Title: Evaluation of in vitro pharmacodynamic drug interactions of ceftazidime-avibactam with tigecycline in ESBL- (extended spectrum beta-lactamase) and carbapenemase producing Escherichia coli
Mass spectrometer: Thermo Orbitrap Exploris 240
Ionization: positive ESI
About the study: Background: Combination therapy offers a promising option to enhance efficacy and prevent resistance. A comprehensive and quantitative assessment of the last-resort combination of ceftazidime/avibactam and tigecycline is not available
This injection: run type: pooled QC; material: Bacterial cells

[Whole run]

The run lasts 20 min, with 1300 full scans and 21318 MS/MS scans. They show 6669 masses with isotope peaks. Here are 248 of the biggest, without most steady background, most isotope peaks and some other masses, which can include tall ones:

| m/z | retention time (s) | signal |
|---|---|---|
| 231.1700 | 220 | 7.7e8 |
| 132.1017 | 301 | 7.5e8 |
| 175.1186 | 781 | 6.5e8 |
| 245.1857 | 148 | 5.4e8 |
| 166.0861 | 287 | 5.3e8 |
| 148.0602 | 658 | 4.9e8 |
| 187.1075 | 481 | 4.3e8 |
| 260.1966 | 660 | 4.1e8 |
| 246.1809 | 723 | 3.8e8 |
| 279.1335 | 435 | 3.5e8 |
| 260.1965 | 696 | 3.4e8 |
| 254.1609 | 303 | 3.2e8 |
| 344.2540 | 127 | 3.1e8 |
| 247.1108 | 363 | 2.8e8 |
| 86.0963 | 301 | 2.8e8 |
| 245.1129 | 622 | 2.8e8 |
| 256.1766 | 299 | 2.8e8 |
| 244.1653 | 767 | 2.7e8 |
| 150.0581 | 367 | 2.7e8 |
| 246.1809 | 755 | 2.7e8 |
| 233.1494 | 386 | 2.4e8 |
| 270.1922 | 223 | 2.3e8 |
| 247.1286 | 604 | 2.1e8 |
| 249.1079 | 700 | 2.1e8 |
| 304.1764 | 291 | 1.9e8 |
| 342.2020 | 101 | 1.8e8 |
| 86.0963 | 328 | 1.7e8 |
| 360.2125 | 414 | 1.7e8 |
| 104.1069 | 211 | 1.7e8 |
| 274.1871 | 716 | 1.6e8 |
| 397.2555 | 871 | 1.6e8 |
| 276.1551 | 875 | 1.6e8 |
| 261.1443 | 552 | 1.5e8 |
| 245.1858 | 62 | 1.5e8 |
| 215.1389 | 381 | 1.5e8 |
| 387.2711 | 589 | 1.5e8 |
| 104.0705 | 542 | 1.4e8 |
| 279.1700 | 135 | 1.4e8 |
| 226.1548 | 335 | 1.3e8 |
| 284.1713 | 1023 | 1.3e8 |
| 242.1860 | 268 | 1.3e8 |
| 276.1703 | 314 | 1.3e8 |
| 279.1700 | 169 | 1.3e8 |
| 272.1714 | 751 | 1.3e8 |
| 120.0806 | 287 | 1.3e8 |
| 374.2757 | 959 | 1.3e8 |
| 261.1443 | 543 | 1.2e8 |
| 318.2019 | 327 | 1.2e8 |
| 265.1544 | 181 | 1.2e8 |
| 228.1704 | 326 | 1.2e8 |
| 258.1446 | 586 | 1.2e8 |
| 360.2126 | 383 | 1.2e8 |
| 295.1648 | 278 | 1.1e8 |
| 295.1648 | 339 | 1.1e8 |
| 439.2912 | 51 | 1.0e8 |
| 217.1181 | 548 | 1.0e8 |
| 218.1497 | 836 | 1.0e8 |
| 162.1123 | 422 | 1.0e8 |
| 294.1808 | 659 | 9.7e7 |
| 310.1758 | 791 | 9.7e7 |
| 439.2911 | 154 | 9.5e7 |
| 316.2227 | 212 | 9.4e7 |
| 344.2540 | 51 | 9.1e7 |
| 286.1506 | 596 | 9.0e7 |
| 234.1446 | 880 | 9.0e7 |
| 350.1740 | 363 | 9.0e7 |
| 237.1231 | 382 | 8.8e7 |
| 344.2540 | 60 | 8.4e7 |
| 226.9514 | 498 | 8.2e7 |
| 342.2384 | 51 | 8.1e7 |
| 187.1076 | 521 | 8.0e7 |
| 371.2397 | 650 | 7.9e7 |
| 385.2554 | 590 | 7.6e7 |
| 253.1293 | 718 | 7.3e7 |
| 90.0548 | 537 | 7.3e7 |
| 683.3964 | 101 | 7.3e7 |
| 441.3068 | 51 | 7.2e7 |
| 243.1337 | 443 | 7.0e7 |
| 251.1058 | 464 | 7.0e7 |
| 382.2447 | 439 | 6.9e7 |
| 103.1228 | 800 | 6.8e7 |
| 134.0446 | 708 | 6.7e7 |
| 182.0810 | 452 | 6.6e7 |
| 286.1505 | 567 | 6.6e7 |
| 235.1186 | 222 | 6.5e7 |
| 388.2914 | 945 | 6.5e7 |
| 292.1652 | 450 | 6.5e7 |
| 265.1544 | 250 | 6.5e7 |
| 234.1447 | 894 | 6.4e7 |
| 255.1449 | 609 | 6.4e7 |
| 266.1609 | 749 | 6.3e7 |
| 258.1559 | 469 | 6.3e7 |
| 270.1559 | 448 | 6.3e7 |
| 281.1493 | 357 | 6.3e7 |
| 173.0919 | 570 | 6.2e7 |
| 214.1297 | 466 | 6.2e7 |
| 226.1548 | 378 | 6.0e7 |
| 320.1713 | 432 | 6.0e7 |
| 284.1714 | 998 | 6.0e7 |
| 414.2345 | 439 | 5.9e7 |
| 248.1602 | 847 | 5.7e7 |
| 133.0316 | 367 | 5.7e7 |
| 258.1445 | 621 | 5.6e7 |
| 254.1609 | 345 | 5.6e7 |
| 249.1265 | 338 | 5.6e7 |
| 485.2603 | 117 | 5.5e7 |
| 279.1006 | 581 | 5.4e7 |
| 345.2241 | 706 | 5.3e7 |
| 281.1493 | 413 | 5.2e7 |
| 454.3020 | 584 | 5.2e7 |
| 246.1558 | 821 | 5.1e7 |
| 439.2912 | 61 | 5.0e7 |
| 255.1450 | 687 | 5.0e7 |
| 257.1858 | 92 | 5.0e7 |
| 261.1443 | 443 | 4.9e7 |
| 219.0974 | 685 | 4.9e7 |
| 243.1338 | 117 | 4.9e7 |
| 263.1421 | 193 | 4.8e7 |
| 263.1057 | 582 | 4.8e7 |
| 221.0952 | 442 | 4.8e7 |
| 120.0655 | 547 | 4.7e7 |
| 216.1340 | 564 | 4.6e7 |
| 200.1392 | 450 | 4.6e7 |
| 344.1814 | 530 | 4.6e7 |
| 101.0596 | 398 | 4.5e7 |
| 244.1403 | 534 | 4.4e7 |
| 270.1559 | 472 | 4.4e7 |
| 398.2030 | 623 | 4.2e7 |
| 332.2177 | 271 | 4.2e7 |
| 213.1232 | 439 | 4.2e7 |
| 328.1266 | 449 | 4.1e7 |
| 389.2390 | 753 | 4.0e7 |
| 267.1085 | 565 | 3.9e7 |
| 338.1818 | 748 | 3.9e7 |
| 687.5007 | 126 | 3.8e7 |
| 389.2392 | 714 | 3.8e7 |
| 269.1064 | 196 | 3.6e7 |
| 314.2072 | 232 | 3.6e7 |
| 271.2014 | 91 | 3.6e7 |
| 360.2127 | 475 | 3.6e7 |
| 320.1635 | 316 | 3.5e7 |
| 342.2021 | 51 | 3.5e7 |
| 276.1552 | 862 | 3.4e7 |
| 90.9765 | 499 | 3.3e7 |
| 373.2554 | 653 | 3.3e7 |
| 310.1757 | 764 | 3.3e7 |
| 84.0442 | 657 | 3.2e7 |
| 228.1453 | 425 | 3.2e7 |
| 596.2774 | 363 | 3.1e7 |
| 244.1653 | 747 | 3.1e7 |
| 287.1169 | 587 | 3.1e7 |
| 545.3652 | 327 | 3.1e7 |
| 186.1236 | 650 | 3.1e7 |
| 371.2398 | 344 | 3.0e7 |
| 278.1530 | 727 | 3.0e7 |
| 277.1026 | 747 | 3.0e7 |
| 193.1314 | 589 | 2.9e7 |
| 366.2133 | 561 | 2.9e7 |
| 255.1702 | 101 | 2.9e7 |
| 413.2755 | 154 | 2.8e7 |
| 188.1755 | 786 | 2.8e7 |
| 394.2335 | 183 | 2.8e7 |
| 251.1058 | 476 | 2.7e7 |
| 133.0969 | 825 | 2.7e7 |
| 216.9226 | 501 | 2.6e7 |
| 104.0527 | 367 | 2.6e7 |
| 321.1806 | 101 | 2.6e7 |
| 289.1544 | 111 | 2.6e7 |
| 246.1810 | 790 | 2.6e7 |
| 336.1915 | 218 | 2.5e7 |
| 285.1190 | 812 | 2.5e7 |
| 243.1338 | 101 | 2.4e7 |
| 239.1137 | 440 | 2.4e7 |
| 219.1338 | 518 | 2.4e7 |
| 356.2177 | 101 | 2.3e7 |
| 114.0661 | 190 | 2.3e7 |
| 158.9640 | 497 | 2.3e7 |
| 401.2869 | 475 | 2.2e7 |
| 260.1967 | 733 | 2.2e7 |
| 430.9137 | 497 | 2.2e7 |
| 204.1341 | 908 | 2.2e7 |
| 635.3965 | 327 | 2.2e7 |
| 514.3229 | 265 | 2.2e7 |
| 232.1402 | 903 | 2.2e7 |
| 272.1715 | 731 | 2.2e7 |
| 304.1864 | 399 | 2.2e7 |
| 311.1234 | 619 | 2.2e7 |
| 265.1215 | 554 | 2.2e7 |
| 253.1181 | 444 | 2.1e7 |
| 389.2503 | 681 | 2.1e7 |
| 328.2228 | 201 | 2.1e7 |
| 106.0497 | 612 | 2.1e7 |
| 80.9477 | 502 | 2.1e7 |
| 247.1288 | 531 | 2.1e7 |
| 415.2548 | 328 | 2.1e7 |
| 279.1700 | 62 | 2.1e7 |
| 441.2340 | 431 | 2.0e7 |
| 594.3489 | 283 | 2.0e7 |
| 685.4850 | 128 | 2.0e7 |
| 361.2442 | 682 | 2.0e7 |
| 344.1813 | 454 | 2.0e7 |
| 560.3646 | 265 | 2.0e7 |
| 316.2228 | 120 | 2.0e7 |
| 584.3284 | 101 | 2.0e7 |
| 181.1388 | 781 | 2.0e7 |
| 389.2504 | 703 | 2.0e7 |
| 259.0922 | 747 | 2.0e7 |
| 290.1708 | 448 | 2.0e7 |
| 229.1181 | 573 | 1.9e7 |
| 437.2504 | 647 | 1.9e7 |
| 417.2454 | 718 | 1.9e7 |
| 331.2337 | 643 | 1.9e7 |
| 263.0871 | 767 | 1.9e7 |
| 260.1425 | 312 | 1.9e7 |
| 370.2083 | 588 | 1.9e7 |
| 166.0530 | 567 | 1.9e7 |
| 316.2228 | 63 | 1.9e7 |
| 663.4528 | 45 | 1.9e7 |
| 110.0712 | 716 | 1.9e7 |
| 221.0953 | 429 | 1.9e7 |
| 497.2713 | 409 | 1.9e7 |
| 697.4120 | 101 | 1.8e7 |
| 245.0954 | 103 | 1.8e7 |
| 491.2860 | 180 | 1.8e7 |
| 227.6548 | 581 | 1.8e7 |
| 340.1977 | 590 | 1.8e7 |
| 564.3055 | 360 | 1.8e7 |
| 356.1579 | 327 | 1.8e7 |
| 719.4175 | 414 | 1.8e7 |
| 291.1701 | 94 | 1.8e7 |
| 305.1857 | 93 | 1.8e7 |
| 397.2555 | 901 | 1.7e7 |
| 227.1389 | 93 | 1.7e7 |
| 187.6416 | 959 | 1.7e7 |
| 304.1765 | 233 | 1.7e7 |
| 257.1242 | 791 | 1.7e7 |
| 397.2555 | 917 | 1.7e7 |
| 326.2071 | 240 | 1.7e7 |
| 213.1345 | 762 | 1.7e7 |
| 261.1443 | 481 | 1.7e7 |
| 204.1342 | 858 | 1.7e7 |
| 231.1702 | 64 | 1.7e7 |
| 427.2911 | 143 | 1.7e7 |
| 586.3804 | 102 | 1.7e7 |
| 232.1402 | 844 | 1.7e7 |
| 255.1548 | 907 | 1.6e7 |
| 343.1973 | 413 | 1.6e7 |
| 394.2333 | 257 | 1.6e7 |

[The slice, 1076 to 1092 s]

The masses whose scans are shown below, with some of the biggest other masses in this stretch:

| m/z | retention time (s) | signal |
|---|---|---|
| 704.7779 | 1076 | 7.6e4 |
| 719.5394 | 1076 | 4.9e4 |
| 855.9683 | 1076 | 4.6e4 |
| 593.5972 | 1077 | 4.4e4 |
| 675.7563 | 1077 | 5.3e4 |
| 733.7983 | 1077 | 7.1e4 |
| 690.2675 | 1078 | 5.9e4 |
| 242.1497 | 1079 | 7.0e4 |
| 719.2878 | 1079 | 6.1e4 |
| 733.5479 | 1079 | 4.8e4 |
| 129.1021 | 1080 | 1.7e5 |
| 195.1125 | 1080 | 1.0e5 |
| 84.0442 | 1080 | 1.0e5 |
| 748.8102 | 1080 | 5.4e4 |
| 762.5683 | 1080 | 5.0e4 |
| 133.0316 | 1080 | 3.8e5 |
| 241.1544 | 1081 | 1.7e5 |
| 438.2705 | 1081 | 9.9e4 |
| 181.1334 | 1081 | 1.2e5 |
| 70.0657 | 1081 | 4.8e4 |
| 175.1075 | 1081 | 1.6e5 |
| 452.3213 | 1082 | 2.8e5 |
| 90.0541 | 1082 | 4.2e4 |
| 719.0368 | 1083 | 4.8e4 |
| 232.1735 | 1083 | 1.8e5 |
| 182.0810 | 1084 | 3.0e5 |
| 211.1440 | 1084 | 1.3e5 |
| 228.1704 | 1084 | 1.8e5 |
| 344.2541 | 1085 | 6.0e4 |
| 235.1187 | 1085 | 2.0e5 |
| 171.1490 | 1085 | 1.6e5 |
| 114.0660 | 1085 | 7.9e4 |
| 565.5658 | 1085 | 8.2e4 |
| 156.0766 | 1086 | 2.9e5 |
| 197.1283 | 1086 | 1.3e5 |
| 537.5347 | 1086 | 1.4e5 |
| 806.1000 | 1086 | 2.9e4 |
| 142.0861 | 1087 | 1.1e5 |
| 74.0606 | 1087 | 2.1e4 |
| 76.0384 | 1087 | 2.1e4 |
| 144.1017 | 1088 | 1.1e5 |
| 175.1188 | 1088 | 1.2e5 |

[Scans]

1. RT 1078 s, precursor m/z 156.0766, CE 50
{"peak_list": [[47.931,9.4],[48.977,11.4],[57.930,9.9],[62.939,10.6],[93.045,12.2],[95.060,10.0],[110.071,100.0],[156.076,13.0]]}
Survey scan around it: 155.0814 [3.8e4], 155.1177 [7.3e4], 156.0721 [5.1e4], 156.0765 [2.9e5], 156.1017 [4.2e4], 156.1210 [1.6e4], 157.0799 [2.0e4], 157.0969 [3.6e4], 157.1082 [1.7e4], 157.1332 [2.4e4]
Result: Ion C6H10N3O2+, likely [M+H]+ of C6H9N3O2; structure open.
Fragment ions: m/z 93.045 C5H5N2+ (loss of CH5NO2) | m/z 95.060 C5H7N2+ (loss of CH3NO2) | m/z 110.071 C5H8N3+ (loss of CH2O2) | m/z 156.076 C6H10N3O2+ precursor
Candidates for C6H9N3O2 [M+H]+, with the chance of each: histidine, NC(Cc1c[nH]cn1)C(=O)O: 42% | other: 58%

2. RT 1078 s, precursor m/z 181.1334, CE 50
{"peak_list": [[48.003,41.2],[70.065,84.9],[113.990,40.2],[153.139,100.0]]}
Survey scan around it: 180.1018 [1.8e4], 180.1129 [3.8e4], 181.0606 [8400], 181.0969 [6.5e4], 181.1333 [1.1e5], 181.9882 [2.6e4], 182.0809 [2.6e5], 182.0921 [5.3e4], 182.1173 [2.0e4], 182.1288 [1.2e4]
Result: Ion C10H17N2O+, likely [M+H]+ of C10H16N2O; structure open.
Fragment ions: m/z 70.065 C4H8N+ | m/z 153.139 C9H17N2+ (loss of CO)
Candidates for C10H16N2O [M+H]+, with the chance of each: Smipine, O=CN1CCCCC1C1=NCCC1: 23% | 2-(3,4-dihydro-2H-pyrrol-4-yl)piperidine-1-carbaldehyde, O=CN1CCCCC1C1C=NCC1: 9% | other: 68%

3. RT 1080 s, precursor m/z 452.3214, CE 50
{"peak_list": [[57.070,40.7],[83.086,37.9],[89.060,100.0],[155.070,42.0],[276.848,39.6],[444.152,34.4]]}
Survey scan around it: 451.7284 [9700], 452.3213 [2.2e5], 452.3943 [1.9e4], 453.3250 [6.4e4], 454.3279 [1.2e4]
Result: Tentatively Bis[2-(2-butoxyethoxy)ethyl] hexandioate, CCCCOCCOCCOC(=O)CCCCC(=O)OCCOCCOCCCC or a related isomer (C22H42O8, [M+NH4]+).
Fragment ions: m/z 57.070 C4H9+ | m/z 83.086 C6H11+ | m/z 89.060 C4H9O2+ | m/z 155.070 C8H11O3+
Candidates for C22H42O8 [M+NH4]+, with the chance of each: Bis[2-(2-butoxyethoxy)ethyl] hexandioate, CCCCOCCOCCOC(=O)CCCCC(=O)OCCOCCOCCCC: 36% | other: 64%

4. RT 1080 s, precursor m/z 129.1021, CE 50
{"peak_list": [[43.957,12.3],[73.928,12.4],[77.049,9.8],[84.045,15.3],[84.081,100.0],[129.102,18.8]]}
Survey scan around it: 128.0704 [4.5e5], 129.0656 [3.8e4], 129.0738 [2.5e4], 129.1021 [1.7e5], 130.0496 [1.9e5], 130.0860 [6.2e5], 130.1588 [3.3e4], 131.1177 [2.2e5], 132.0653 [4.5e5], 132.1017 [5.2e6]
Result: Ion C6H13N2O+, likely [M+H]+ of C6H12N2O; structure open. Likely class: Carboxylic acids and derivatives.
Fragment ions: m/z 84.045 C4H6NO+ (loss of C2H7N) | m/z 84.081 C5H10N+ (loss of CH3NO) | m/z 129.102 C6H13N2O+ precursor
Candidates for C6H12N2O [M+H]+, with the chance of each: NC1CCCCNC1=O: 18% | other: 82%

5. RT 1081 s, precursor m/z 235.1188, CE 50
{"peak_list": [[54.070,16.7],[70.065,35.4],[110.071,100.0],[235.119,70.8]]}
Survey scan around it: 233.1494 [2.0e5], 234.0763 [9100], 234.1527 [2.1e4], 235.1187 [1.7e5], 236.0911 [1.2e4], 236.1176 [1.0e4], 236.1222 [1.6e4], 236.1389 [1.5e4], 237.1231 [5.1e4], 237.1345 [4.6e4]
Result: Best structure, with high confidence: Cyclo(his-pro), O=C1C(Cc2cnc[nH]2)N=C(O)C2CCCN12 (C11H14N4O2, [M+H]+). Likely class: Carboxylic acids and derivatives.
Fragment ions: m/z 70.065 C4H8N+ pyrrolinium (proline/pyrrolidine immonium) | m/z 110.071 C5H8N3+ histidine immonium | m/z 235.119 C11H15N4O2+ precursor
Candidates for C11H14N4O2 [M+H]+, with the chance of each: Cyclo(his-pro), O=C1C(Cc2cnc[nH]2)N=C(O)C2CCCN12: 96% | other: 4%

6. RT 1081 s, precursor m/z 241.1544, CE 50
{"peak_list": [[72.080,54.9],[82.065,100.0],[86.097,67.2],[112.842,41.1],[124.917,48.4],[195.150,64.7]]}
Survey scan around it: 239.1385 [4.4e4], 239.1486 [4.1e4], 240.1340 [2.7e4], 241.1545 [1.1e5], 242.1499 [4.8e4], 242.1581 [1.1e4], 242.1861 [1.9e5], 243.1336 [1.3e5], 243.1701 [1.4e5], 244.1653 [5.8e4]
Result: Ion C12H21N2O3+, likely [M+H]+ of C12H20N2O3; structure open. Likely class: Carboxylic acids and derivatives.
Fragment ions: m/z 72.080 C4H10N+ | m/z 82.065 C5H8N+ | m/z 86.097 C5H12N+ | m/z 195.150 C11H19N2O+ (loss of CH2O2)

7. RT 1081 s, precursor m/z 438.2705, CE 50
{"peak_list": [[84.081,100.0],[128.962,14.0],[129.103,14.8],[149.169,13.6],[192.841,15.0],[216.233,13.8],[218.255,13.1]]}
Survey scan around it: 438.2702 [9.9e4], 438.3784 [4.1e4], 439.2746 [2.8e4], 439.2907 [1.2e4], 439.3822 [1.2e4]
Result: Ion C21H36N5O5+, likely [M+H]+ of C21H35N5O5; structure open. This scan alone may not settle the call.
Fragment ions: m/z 84.081 C5H10N+ | m/z 129.103 C6H13N2O+
Candidates for C21H35N5O5 [M+H]+, with the chance of each: Lysyl-tyrosyl-lysine acetate, NCCCCC(N)C(=O)NC(Cc1ccc(O)cc1)C(=O)NC(CCCCN)C(=O)O: 25% | Lys-Lys-Tyr, NCCCCC(N)C(=O)NC(CCCCN)C(=O)NC(Cc1ccc(O)cc1)C(=O)O: 22% | other: 53%

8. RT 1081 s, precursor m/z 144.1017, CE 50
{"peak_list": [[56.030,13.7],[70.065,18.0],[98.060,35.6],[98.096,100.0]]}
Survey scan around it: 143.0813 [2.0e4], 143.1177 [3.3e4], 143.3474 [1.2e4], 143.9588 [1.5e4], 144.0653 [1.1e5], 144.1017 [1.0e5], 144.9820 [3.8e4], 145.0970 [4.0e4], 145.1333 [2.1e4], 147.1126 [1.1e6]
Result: Composition C7H14NO2+; not identified further. Likely class: Carboxylic acids and derivatives.
Fragment ions: m/z 70.065 C4H8N+ (loss of C3H6O2) | m/z 98.060 C5H8NO+ (loss of C2H6O) | m/z 98.096 C6H12N+ (loss of CH2O2)

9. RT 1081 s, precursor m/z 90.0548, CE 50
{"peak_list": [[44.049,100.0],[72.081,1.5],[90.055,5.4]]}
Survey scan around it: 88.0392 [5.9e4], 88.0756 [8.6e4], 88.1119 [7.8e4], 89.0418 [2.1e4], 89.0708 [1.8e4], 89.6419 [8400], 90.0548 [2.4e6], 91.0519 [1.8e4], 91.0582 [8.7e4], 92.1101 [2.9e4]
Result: [M+H]+ of C3H7NO2; best candidate, uncertain: Alanine, CC(N)C(=O)O. Likely class: Carboxylic acids and derivatives.
Fragment ions: m/z 44.049 C2H6N+ (loss of CH2O2) | m/z 90.055 C3H8NO2+ precursor
Candidates for C3H7NO2 [M+H]+, with the chance of each: Alanine, CC(N)C(=O)O: 51% | Sarcosine, CNCC(=O)O: 13% | other: 36%

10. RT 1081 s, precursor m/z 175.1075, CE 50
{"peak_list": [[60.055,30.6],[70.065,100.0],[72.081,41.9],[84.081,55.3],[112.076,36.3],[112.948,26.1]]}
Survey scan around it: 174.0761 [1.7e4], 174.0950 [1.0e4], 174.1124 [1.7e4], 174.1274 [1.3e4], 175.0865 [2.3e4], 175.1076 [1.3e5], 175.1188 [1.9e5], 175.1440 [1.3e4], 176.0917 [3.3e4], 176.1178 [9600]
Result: Composition C7H15N2O3+; not identified further. Likely class: Carboxylic acids and derivatives.
Fragment ions: m/z 70.065 C4H8N+ | m/z 72.081 C4H10N+ | m/z 84.081 C5H10N+ (loss of C2H5NO3) | m/z 112.076 C6H10NO+ (loss of CH5NO2)
Candidates for C7H14N2O3 [M+H]+, with the chance of each: N-epsilon-Formyl-L-lysine, NC(CCCCNC=O)C(=O)O: 19% | other: 81%

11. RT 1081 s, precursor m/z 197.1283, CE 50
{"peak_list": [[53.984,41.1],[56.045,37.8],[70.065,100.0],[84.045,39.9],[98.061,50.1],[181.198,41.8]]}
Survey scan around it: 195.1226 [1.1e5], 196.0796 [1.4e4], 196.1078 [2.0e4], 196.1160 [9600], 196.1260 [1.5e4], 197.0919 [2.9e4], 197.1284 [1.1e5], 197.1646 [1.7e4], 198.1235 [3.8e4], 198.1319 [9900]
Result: Composition C10H17N2O2+; not identified further.
Fragment ions: m/z 70.065 C4H8N+ | m/z 84.045 C4H6NO+ | m/z 98.061 C5H8NO+ (loss of C5H9NO)

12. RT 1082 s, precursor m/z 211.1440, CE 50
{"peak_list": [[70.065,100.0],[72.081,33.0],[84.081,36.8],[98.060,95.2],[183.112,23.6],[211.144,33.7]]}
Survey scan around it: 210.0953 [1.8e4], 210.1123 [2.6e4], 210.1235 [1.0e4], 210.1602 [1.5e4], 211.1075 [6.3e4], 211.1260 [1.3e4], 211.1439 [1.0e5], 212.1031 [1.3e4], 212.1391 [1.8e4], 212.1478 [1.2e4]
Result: Composition C11H19N2O2+; not identified further. Likely class: Carboxylic acids and derivatives.
Fragment ions: m/z 70.065 C4H8N+ | m/z 72.081 C4H10N+ | m/z 84.081 C5H10N+ | m/z 98.060 C5H8NO+ | m/z 183.112 C9H15N2O2+ (loss of C2H4) | m/z 211.144 C11H19N2O2+ precursor

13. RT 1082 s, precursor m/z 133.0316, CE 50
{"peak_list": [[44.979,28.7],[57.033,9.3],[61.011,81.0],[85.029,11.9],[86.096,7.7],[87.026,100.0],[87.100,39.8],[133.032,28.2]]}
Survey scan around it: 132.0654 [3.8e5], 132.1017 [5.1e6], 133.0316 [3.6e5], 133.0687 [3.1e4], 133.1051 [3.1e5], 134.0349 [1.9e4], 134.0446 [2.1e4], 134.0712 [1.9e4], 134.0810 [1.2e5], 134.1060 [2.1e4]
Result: Ion C5H9O2S+, likely [M+H]+ of C5H8O2S; structure open. The spectrum may be mixed.
Fragment ions: m/z 44.979 CHS+ (loss of C4H8O2) | m/z 57.033 C3H5O+ (loss of C2H4OS) | m/z 61.011 C2H5S+ (loss of C3H4O2) | m/z 85.029 C4H5O2+ (loss of CH4S) | m/z 87.026 C4H7S+ (loss of CH2O2) | m/z 133.032 C5H9O2S+ precursor
Candidates for C5H8O2S [M+H]+, with the chance of each: 3-methylsulfanyloxolan-2-one, CSC1CCOC1=O: 19% | other: 81%

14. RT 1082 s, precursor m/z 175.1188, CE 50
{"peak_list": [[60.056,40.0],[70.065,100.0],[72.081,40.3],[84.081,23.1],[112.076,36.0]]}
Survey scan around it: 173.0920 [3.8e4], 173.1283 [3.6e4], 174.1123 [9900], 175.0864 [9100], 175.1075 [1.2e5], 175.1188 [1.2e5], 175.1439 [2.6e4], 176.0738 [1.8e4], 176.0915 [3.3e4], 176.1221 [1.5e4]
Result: [M+H]+ of C6H14N4O2, probably Arginine, NC(N)=NCCCC(N)C(=O)O. Likely class: Carboxylic acids and derivatives. The spectrum may be mixed.
Fragment ions: m/z 70.065 C4H8N+ | m/z 72.081 C4H10N+ | m/z 84.081 C5H10N+ (loss of CH5N3O2)
Candidates for C6H14N4O2 [M+H]+, with the chance of each: Arginine, NC(N)=NCCCC(N)C(=O)O: 75% | other: 25%

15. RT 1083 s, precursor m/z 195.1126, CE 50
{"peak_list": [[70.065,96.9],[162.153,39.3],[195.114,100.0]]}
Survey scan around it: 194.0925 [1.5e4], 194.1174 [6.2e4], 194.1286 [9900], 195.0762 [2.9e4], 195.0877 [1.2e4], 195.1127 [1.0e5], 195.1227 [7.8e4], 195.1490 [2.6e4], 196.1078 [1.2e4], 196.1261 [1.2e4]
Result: Ion C10H15N2O2+, likely [M+H]+ of C10H14N2O2; structure open. This scan alone may not settle the call. The spectrum may be mixed.
Fragment ions: m/z 70.065 C4H8N+ | m/z 195.114 C10H15N2O2+ precursor
Candidates for C10H14N2O2 [M+H]+, with the chance of each: O=C1C2CCCN2C(=O)C2CCCN12: 36% | other: 64%

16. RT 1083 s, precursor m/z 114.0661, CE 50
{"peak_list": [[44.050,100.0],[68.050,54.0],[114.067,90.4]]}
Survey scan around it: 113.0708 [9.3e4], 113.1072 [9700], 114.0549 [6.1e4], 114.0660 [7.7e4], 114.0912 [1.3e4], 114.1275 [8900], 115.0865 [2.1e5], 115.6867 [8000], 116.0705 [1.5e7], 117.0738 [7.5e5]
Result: [M+H]+ of C4H7N3O; best candidate, uncertain: Creatinine, CN1CC(=O)NC1=N. The spectrum may be mixed.
Fragment ions: m/z 44.050 C2H6N+ (loss of C2H2N2O) | m/z 114.067 C4H8N3O+ precursor
Candidates for C4H7N3O [M+H]+, with the chance of each: Creatinine, CN1CC(=O)NC1=N: 51% | other: 49%

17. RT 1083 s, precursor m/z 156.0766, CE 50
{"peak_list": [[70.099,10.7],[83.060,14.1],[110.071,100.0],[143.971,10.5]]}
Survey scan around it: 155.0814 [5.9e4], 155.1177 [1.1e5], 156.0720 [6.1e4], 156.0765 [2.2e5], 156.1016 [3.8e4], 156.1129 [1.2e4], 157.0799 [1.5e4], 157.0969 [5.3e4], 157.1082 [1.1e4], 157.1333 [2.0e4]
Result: Ion C6H10N3O2+, likely [M+H]+ of C6H9N3O2; structure open. Likely class: Carboxylic acids and derivatives.
Fragment ions: m/z 83.060 C4H7N2+ (loss of C2H3NO2) | m/z 110.071 C5H8N3+ (loss of CH2O2)
Candidates for C6H9N3O2 [M+H]+, with the chance of each: histidine, NC(Cc1c[nH]cn1)C(=O)O: 37% | other: 63%

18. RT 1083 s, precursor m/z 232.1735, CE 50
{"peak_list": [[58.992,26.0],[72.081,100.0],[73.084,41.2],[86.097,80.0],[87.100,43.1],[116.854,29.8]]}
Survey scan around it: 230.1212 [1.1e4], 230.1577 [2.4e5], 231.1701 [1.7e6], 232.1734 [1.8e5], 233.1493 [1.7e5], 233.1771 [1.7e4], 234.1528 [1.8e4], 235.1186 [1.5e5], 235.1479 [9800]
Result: Tentatively ValylIsoleucine, CCC(C)C(NC(=O)C(N)C(C)C)C(=O)O or a related isomer (C11H22N2O3, [M+H]+). Likely class: Carboxylic acids and derivatives. What was isolated is the M+1 isotope of that ion.

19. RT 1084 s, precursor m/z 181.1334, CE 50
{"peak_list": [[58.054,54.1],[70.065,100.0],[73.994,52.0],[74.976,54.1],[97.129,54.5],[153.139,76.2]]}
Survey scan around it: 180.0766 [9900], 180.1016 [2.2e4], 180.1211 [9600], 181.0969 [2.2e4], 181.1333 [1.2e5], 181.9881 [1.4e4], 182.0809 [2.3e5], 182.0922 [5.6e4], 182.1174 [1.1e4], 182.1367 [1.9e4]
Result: Tentative composition C10H17N2O+. Much of the strong signal is not assigned to this ion.

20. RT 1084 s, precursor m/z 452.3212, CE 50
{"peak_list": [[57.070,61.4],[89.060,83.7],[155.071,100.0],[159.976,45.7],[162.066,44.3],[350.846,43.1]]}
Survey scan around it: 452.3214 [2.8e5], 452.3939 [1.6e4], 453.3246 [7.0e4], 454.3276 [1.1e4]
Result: [M+NH4]+ of C22H42O8; best candidate, uncertain: Bis[2-(2-butoxyethoxy)ethyl] hexandioate, CCCCOCCOCCOC(=O)CCCCC(=O)OCCOCCOCCCC. This scan alone may not settle the call.
Fragment ions: m/z 57.070 C4H9+ | m/z 89.060 C4H9O2+ | m/z 155.071 C8H11O3+
Candidates for C22H42O8 [M+NH4]+, with the chance of each: Bis[2-(2-butoxyethoxy)ethyl] hexandioate, CCCCOCCOCCOC(=O)CCCCC(=O)OCCOCCOCCCC: 68% | bis[2-[2-(2-methylpropoxy)ethoxy]ethyl] hexanedioate, CC(C)COCCOCCOC(=O)CCCCC(=O)OCCOCCOCC(C)C: 4% | other: 28%

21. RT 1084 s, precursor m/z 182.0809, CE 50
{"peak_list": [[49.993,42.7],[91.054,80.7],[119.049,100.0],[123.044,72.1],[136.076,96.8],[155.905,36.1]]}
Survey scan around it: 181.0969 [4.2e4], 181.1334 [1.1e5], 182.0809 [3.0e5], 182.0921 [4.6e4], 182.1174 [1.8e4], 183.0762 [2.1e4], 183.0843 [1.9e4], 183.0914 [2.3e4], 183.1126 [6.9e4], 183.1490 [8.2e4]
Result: [M+H]+ of C9H11NO3, probably Tyrosine, NC(Cc1ccc(O)cc1)C(=O)O. Likely class: Carboxylic acids and derivatives.
Fragment ions: m/z 91.054 C7H7+ benzyl/tropylium | m/z 119.049 C8H7O+ (loss of CH5NO2) | m/z 123.044 C7H7O2+ (loss of C2H5NO) | m/z 136.076 C8H10NO+ tyrosine immonium
Candidates for C9H11NO3 [M+H]+, with the chance of each: Tyrosine, NC(Cc1ccc(O)cc1)C(=O)O: 89% | other: 11%

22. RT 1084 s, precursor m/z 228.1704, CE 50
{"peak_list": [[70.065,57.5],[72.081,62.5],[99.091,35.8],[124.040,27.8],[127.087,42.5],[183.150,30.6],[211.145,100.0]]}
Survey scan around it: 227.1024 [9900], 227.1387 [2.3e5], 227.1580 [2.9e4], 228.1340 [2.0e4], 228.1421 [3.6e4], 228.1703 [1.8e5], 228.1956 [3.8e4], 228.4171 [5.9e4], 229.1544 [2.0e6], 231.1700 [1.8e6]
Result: Ion C11H22N3O2+, likely [M+H]+ of C11H21N3O2; structure open. Likely class: Carboxylic acids and derivatives.
Fragment ions: m/z 70.065 C4H8N+ | m/z 72.081 C4H10N+ | m/z 99.091 C5H11N2+ | m/z 124.040 C6H6NO2+ | m/z 127.087 C6H11N2O+ | m/z 211.145 C11H19N2O2+ (loss of NH3)

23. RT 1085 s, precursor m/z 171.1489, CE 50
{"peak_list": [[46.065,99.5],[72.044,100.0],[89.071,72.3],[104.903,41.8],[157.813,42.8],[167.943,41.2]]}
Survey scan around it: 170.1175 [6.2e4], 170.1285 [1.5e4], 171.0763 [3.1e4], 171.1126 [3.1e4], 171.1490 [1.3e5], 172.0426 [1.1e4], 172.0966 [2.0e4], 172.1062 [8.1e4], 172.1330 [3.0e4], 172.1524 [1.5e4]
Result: [M+H]+ of C9H18N2O; best candidate, uncertain: 3-Cyclohexyl-1,1-dimethylurea, CN(C)C(=O)NC1CCCCC1. Likely class: Organic carbonic acids and derivatives.
Fragment ions: m/z 46.065 C2H8N+ | m/z 72.044 C3H6NO+ (loss of C6H13N) | m/z 89.071 C3H9N2O+ (loss of C6H10)
Candidates for C9H18N2O [M+H]+, with the chance of each: 3-Cyclohexyl-1,1-dimethylurea, CN(C)C(=O)NC1CCCCC1: 62% | other: 38%

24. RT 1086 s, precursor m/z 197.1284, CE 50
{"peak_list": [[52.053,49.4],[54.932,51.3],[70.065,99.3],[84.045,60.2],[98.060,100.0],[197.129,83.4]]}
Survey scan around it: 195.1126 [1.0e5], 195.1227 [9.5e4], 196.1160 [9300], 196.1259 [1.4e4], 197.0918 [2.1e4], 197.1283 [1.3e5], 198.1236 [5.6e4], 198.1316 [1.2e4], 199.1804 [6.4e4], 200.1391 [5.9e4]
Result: Ion C10H17N2O2+, likely [M+H]+ of C10H16N2O2; structure open.
Fragment ions: m/z 70.065 C4H8N+ | m/z 84.045 C4H6NO+ | m/z 98.060 C5H8NO+ (loss of C5H9NO) | m/z 197.129 C10H17N2O2+ precursor

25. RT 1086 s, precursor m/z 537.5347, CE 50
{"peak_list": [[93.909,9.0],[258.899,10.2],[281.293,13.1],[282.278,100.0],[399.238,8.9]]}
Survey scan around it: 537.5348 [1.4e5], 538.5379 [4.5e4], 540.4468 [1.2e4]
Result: Ion C34H69N2O2+, likely [M+H]+ of C34H68N2O2; structure open. Likely class: Fatty Acyls.
Fragment ions: m/z 282.278 C18H36NO+
Candidates for C34H68N2O2 [M+H]+, with the chance of each: N-[2-(hexadecanoylamino)ethyl]hexadecanamide, CCCCCCCCCCCCCCCC(=O)NCCNC(=O)CCCCCCCCCCCCCCC: 47% | 2-hexyl-N-[2-(2-hexyldecanoylamino)ethyl]decanamide, CCCCCCCCC(CCCCCC)C(=O)NCCNC(=O)C(CCCCCC)CCCCCCCC: 7% | other: 46%

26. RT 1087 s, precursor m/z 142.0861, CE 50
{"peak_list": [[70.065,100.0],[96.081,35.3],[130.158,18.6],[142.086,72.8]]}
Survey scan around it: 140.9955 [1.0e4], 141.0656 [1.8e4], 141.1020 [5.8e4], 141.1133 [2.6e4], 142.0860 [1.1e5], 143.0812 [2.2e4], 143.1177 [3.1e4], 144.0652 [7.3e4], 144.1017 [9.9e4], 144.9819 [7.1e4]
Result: Ion C7H12NO2+, likely [M+H]+ of C7H11NO2; structure open.
Fragment ions: m/z 70.065 C4H8N+ (loss of C3H4O2) | m/z 96.081 C6H10N+ (loss of CH2O2) | m/z 142.086 C7H12NO2+ precursor

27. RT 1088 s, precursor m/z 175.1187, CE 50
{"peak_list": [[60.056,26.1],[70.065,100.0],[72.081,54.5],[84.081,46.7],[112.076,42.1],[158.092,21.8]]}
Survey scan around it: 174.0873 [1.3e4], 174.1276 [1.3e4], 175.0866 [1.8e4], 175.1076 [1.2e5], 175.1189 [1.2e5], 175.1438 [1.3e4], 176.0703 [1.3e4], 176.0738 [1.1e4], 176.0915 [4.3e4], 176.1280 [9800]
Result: [M+H]+ of C6H14N4O2, probably Arginine, NC(N)=NCCCC(N)C(=O)O. Likely class: Carboxylic acids and derivatives. The spectrum may be mixed.
Fragment ions: m/z 70.065 C4H8N+ | m/z 72.081 C4H10N+ | m/z 84.081 C5H10N+ (loss of CH5N3O2) | m/z 158.092 C6H12N3O2+ (loss of NH3)
Candidates for C6H14N4O2 [M+H]+, with the chance of each: Arginine, NC(N)=NCCCC(N)C(=O)O: 79% | other: 21%

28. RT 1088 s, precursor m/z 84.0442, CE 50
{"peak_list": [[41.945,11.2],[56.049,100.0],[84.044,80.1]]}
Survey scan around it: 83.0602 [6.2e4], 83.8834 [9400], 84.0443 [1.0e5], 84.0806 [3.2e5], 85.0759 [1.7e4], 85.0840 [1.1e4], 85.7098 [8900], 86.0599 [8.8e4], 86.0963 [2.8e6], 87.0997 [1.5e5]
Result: Ion C4H6NO+, likely [M+H]+ of C4H5NO; structure open. This scan alone may not settle the call. The spectrum may be mixed.
Fragment ions: m/z 56.049 C3H6N+ (loss of CO) | m/z 84.044 C4H6NO+ precursor

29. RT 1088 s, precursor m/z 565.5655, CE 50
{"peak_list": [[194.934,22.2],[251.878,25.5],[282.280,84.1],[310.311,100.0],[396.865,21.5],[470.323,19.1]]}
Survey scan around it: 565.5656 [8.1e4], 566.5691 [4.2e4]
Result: Ion C36H73N2O2+, likely [M+H]+ of C36H72N2O2; structure open. This scan alone may not settle the call.
Fragment ions: m/z 282.280 C18H36NO+ | m/z 310.311 C20H40NO+

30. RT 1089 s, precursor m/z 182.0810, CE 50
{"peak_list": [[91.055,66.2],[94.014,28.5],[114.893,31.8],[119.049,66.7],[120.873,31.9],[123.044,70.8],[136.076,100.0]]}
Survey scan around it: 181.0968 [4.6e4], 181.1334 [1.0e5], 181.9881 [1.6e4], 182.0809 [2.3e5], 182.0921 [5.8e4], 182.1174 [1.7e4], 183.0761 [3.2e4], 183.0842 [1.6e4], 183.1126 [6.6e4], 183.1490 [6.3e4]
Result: [M+H]+ of C9H11NO3, probably Tyrosine, NC(Cc1ccc(O)cc1)C(=O)O. Likely class: Carboxylic acids and derivatives.
Fragment ions: m/z 91.055 C7H7+ benzyl/tropylium | m/z 119.049 C8H7O+ (loss of CH5NO2) | m/z 123.044 C7H7O2+ (loss of C2H5NO) | m/z 136.076 C8H10NO+ tyrosine immonium
Candidates for C9H11NO3 [M+H]+, with the chance of each: Tyrosine, NC(Cc1ccc(O)cc1)C(=O)O: 89% | other: 11%

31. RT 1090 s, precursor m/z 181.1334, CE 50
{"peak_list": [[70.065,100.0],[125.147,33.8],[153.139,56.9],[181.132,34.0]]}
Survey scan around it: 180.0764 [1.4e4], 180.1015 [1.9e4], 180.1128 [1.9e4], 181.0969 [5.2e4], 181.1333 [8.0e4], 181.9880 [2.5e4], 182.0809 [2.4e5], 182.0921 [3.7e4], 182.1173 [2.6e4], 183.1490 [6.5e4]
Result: Ion C10H17N2O+, likely [M+H]+ of C10H16N2O; structure open.
Fragment ions: m/z 70.065 C4H8N+ | m/z 153.139 C9H17N2+ (loss of CO) | m/z 181.132 C10H17N2O+ precursor
Candidates for C10H16N2O [M+H]+, with the chance of each: Smipine, O=CN1CCCCC1C1=NCCC1: 8% | 2-(3,4-dihydro-2H-pyrrol-4-yl)piperidine-1-carbaldehyde, O=CN1CCCCC1C1C=NCC1: 8% | other: 84%

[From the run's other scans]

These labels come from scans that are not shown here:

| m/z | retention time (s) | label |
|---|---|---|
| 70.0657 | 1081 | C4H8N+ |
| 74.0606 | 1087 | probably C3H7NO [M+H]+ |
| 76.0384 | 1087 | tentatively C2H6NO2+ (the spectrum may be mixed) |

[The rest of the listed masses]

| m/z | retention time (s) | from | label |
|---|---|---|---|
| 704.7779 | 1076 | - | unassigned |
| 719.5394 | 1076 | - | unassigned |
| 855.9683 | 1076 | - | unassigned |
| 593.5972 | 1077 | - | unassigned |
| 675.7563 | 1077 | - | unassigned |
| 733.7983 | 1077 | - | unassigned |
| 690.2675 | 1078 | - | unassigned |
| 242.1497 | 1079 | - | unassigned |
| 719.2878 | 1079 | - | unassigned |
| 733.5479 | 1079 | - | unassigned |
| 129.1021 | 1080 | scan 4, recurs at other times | probably C6H12N2O [M+H]+ (perhaps background, or a peak's tail) |
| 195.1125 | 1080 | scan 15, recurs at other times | probably C10H14N2O2 [M+H]+ (the spectrum may be mixed) (perhaps background, or a peak's tail) |
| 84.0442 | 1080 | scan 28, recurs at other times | probably C4H5NO [M+H]+ (the spectrum may be mixed) (perhaps background, or a peak's tail) |
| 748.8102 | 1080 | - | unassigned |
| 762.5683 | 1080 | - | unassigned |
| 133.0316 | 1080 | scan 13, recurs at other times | probably C5H8O2S [M+H]+ (the spectrum may be mixed) (perhaps background, or a peak's tail) |
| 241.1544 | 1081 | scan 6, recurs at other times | probably C12H20N2O3 [M+H]+ (perhaps background, or a peak's tail) |
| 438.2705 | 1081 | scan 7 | probably C21H35N5O5 [M+H]+ |
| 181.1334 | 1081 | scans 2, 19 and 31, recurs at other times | probably C10H16N2O [M+H]+ (perhaps background, or a peak's tail) |
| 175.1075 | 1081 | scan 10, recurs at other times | C7H15N2O3+ (perhaps background, or a peak's tail) |
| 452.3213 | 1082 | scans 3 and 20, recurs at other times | tentatively Bis[2-(2-butoxyethoxy)ethyl] hexandioate or an isomer, C22H42O8 [M+NH4]+, usually a lab contaminant (perhaps background, or a peak's tail) |
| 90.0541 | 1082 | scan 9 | tentatively Alanine, C3H7NO2 [M+H]+ |
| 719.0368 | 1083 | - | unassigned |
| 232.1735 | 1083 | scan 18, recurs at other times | perhaps an isotope peak of C11H23N2O3+ (perhaps background, or a peak's tail) |
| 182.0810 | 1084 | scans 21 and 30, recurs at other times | likely Tyrosine, C9H11NO3 [M+H]+ (perhaps background, or a peak's tail) |
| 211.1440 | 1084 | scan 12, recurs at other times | C11H19N2O2+ (perhaps background, or a peak's tail) |
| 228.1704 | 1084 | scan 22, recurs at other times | probably C11H21N3O2 [M+H]+ (perhaps background, or a peak's tail) |
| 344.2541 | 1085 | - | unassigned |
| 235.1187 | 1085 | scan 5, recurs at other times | Cyclo(his-pro), C11H14N4O2 [M+H]+ (perhaps background, or a peak's tail) |
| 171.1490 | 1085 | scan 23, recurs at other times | tentatively 3-Cyclohexyl-1,1-dimethylurea, C9H18N2O [M+H]+ (perhaps background, or a peak's tail) |
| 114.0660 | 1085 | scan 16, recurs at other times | tentatively Creatinine, C4H7N3O [M+H]+ (the spectrum may be mixed) (perhaps background, or a peak's tail) |
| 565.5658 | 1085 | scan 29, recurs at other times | probably C36H72N2O2 [M+H]+ (perhaps background, or a peak's tail) |
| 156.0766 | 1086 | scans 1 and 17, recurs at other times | probably C6H9N3O2 [M+H]+ (perhaps background, or a peak's tail) |
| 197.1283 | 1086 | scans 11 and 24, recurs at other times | probably C10H16N2O2 [M+H]+ (perhaps background, or a peak's tail) |
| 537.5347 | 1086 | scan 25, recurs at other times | probably C34H68N2O2 [M+H]+ (perhaps background, or a peak's tail) |
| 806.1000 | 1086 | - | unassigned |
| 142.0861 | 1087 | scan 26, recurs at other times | probably C7H11NO2 [M+H]+ (perhaps background, or a peak's tail) |
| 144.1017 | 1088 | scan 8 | C7H14NO2+ |
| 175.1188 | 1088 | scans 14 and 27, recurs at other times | likely Arginine, C6H14N4O2 [M+H]+ (the spectrum may be mixed) (perhaps background, or a peak's tail) |